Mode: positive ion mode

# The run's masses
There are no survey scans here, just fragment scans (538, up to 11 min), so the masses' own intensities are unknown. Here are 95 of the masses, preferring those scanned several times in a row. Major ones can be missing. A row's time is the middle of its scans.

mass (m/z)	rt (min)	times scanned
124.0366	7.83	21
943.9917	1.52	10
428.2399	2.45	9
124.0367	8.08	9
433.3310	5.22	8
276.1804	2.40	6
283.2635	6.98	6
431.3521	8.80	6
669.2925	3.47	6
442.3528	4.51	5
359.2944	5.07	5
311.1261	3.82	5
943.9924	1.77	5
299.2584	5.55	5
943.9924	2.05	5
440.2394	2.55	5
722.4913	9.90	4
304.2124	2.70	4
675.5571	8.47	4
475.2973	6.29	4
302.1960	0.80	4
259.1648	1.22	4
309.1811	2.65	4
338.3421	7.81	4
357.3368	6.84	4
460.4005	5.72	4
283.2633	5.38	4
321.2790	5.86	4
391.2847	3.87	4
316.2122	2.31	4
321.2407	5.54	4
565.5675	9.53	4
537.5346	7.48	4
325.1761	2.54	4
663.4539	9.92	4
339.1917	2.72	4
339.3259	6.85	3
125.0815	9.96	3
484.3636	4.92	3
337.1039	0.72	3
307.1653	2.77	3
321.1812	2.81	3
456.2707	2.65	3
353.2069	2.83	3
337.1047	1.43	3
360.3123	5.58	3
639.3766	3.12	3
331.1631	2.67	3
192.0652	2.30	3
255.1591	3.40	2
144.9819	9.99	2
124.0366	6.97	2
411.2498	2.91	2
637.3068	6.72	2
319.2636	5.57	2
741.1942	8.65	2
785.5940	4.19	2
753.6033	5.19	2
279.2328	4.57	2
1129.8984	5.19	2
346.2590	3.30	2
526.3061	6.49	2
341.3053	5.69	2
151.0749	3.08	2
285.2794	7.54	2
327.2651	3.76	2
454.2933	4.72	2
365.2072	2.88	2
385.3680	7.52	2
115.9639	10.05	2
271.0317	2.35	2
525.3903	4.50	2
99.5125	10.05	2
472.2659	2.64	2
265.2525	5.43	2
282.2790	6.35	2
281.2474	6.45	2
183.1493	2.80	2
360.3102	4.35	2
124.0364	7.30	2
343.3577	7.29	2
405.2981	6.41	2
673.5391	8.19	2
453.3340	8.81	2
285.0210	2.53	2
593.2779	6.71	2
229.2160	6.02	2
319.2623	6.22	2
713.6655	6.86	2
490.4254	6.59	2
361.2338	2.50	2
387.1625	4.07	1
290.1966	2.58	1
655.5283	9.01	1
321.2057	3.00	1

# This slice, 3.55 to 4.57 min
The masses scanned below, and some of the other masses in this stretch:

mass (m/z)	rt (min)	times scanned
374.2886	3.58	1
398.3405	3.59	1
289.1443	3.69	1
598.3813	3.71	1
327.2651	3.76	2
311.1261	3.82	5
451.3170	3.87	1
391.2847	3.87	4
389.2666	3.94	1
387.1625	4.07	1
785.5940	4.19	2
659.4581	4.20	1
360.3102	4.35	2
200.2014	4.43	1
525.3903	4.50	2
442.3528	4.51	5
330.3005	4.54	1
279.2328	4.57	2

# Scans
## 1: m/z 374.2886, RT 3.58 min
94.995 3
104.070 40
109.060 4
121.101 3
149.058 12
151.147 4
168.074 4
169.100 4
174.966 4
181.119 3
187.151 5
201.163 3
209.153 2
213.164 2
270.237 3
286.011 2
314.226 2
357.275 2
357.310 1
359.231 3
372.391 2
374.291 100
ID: By mass alone: 169.100 C13H13+, 121.101 C9H13+, 104.070 C4H10NO2+.

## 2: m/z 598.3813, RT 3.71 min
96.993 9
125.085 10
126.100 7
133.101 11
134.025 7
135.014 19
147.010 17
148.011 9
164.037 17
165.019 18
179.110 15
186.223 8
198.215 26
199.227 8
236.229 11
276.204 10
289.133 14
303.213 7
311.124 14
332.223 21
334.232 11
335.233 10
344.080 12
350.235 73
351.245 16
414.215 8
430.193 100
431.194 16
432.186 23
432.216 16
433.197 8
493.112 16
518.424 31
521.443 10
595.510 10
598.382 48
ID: Losses from the precursor: SO3 to 518.424. By mass alone: 133.101 C10H13+.

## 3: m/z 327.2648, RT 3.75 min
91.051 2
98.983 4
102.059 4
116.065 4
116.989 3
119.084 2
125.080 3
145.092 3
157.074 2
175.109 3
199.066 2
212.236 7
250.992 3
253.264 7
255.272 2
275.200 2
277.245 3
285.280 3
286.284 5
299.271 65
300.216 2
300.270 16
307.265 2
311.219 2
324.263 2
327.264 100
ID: Ion formula probably C18H35N2O3+.
Ranked candidates: CCCCCCCCCCCC(=O)NCCN(CCO)CC(=O)O as [M+H-H2O]+, p=0.15; dodecyl 2-(3-oxopiperazin-2-yl)acetate, CCCCCCCCCCCCOC(=O)CC1NCCNC1=O as [M+H]+, p=0.04; none of these, p=0.81
Peak formulas, by exact mass: 327.264: C18H35N2O3+ (precursor); 299.271: C17H35N2O2+; 253.264: C16H33N2+; 212.236: C14H30N+

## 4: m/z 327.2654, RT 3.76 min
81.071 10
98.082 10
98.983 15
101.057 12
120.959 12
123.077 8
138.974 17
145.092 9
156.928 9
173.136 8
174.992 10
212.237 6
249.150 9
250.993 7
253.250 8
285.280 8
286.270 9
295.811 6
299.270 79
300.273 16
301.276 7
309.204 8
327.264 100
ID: Ion formula probably C18H35N2O3+. This scan alone may not settle the call.

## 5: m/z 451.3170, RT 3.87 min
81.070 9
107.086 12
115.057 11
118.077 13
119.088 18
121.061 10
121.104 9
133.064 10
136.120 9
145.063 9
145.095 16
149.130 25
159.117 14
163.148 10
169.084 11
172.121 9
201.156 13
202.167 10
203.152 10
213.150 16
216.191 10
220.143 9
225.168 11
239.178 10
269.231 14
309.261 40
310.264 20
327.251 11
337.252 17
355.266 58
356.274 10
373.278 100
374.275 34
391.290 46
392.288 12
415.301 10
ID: Ion formula probably C25H43N2O5+.

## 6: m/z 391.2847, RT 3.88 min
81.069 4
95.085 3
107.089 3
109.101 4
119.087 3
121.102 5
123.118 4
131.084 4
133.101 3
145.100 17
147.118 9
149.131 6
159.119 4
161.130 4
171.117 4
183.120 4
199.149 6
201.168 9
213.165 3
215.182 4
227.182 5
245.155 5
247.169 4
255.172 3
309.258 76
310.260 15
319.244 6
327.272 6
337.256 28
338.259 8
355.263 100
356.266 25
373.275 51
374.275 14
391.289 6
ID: Tentatively 12-Ketolithocholic acid, CC(CCC(=O)O)C1CCC2C3CCC4CC(O)CCC4(C)C3CC(=O)C12C (C24H38O4, [M+H]+).
Ranked candidates for C24H38O4 [M+H]+: 12-Ketolithocholic acid, CC(CCC(=O)O)C1CCC2C3CCC4CC(O)CCC4(C)C3CC(=O)C12C, p=0.59; CC(CCC(=O)O)C1CCC2C3CCC4CCCCC4(C)C3C(=O)C(O)C12C, p=0.07; 3beta-Hydroxy-11-oxo-5beta-cholan-24-oic Acid, CC(CCC(=O)O)C1CCC2C3CCC4CC(O)CCC4(C)C3C(=O)CC12C, p=0.04; 3a,7k-chenodeoxy-cholic-acid, CC(CCC(=O)O)C1CCC2C3C(=O)CC4CC(O)CCC4(C)C3CCC12C, p=0.04; 7beta-Hydroxy-12-oxo-5beta-cholan-24-oic Acid, CC(CCC(=O)O)C1CCC2C3C(O)CC4CCCCC4(C)C3CC(=O)C12C, p=0.04; none of these, p=0.22
Peak formulas, by exact mass: 373.275: C24H37O3+; 355.263: C24H35O2+; 319.244: C24H31+; 309.258: C23H33+; 247.169: C16H23O2+; 199.149: C15H19+; 171.117: C13H15+; 145.100: C11H13+; 121.102: C9H13+

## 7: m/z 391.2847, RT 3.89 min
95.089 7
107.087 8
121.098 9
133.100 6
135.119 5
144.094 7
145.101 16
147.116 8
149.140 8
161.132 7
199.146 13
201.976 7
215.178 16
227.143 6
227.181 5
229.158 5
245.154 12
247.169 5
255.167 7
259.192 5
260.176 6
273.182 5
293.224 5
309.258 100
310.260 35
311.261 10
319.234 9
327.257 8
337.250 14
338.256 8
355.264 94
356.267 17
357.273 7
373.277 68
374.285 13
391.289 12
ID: Ion formula C24H39O4+; adduct and structure open. This scan alone may not settle the call.
Ranked candidates for C24H38O4 [M+H]+: 12-Ketolithocholic acid, CC(CCC(=O)O)C1CCC2C3CCC4CC(O)CCC4(C)C3CC(=O)C12C, p=0.10; 3beta-Hydroxy-11-oxo-5beta-cholan-24-oic Acid, CC(CCC(=O)O)C1CCC2C3CCC4CC(O)CCC4(C)C3C(=O)CC12C, p=0.06; 3a,7k-chenodeoxy-cholic-acid, CC(CCC(=O)O)C1CCC2C3C(=O)CC4CC(O)CCC4(C)C3CCC12C, p=0.04; none of these, p=0.80
Peak formulas, by exact mass: 355.264: C24H35O2+; 337.250: C24H33O+; 309.258: C23H33+; 259.192: C14H27O4+; 247.169: C16H23O2+; 245.154: C16H21O2+; 229.158: C16H21O+; 215.178: C16H23+; 161.132: C12H17+; 147.116: C11H15+; 145.101: C11H13+; 133.100: C10H13+

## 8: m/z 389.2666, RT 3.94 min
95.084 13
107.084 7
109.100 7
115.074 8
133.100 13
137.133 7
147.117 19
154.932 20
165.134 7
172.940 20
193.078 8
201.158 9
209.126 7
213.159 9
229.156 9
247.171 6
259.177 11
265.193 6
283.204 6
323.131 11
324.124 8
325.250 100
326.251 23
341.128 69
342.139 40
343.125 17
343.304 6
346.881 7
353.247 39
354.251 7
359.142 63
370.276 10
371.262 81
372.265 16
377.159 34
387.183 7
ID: Ion formula C24H37O4+; adduct and structure open. This scan alone may not settle the call. Much of the strong signal is not assigned to this ion.

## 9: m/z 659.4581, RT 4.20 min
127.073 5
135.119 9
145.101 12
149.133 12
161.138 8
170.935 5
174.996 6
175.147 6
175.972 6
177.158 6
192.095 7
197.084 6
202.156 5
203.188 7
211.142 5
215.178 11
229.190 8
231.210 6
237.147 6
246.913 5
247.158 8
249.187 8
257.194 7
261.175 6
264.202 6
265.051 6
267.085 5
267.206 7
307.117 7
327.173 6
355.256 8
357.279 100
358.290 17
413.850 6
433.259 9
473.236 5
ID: By mass alone: 149.133 C11H17+, 145.101 C11H13+.

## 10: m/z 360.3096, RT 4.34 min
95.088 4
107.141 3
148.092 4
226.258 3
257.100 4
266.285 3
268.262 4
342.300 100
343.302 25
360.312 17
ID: Ion C20H42NO4+, likely [M+H]+ of C20H41NO4; structure open. This scan alone may not settle the call.
Peak formulas, by exact mass: 360.312: C20H42NO4+ (precursor); 342.300: C20H40NO3+

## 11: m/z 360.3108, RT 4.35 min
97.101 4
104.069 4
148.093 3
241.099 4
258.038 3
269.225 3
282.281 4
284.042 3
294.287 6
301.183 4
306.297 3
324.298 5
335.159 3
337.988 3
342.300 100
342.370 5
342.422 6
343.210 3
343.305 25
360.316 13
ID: Ion C20H42NO4+, likely [M+H]+ of C20H41NO4; structure open.
Peak formulas, by exact mass: 342.300: C20H40NO3+

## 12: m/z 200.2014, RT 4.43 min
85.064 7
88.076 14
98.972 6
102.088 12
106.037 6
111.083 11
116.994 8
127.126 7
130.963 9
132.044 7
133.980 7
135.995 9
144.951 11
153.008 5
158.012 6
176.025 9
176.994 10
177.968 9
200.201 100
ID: Ion C12H26NO+, likely [M+H]+ of C12H25NO; structure open.

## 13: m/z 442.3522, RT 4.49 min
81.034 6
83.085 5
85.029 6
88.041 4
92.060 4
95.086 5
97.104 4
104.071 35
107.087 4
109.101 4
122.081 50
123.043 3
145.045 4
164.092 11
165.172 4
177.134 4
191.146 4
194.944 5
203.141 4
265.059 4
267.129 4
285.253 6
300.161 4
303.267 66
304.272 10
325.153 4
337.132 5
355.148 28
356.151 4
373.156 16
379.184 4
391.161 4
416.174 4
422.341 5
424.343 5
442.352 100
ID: Formula candidates: C25H48NO5+ 0.85. Top candidate: [M+H]+ of C25H47NO5. If C25H48NO5+: assigned product ions: 424.343 C25H46NO4+, 164.092 C6H14NO4+, 123.043 C7H7O2+, 122.081 C4H12NO3+, 109.101 C8H13+, 104.071 C4H10NO2+, 95.086 C7H11+, 85.029 C4H5O2+, 83.085 C6H11+, 81.034 C5H5O+.

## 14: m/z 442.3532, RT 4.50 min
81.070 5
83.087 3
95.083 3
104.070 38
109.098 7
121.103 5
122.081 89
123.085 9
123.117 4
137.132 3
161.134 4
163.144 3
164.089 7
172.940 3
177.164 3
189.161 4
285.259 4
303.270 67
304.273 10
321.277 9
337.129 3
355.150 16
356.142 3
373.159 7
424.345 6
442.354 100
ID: By mass alone: 122.081 C4H12NO3+, 104.070 C4H10NO2+, 81.070 C6H9+.

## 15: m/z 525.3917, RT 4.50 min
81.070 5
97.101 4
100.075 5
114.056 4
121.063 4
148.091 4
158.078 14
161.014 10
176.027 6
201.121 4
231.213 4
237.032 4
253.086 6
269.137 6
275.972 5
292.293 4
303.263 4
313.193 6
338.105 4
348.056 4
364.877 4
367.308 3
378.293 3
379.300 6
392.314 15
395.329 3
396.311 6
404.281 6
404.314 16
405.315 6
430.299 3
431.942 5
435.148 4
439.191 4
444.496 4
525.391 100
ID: By mass alone: 114.056 C5H8NO2+, 97.101 C7H13+, 81.070 C6H9+.

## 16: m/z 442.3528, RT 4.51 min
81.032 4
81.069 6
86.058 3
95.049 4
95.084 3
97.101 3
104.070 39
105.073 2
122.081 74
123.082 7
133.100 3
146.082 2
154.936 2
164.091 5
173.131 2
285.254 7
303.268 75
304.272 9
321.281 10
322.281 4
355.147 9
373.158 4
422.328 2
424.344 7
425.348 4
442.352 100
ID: By mass alone: 122.081 C4H12NO3+, 104.070 C4H10NO2+.

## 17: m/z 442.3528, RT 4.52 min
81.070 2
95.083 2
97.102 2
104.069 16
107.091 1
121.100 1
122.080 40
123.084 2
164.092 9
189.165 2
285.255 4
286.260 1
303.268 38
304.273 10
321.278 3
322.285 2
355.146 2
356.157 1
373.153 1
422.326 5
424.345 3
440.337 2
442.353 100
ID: By mass alone: 122.080 C4H12NO3+, 104.069 C4H10NO2+.

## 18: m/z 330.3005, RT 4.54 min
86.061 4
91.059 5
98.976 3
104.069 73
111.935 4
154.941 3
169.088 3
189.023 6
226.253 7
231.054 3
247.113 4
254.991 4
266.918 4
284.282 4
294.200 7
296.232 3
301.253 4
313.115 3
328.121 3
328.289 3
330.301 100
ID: Ion formula probably C19H40NO3+.

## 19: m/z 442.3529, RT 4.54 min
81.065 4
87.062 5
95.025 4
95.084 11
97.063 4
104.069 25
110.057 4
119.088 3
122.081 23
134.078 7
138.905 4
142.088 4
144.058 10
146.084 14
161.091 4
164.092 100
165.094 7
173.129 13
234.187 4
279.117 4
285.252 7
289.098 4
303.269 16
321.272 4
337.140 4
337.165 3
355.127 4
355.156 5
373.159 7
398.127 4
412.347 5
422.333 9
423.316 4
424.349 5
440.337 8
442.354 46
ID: Ion formula probably C25H48NO5+.
Peak formulas, by exact mass: 442.354: C25H48NO5+ (precursor); 164.092: C6H14NO4+; 122.081: C4H12NO3+; 95.084: C7H11+

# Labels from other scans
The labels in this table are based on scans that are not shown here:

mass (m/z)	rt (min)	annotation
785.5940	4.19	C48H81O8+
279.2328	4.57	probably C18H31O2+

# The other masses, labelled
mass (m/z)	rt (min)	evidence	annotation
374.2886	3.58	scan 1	no label
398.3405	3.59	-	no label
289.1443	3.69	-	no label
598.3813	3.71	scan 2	no label
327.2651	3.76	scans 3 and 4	tentatively C18H35N2O3+
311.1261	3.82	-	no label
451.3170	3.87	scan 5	tentatively C25H43N2O5+
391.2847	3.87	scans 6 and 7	tentatively 12-Ketolithocholic acid, C24H38O4 [M+H]+
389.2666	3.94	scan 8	probably C24H37O4+ (the spectrum may be mixed)
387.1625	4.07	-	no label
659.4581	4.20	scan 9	no label
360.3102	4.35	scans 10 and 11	probably C20H41NO4 [M+H]+
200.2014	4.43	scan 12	probably C12H25NO [M+H]+
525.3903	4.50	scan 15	no label
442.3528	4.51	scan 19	tentatively C25H48NO5+
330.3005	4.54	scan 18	tentatively C19H40NO3+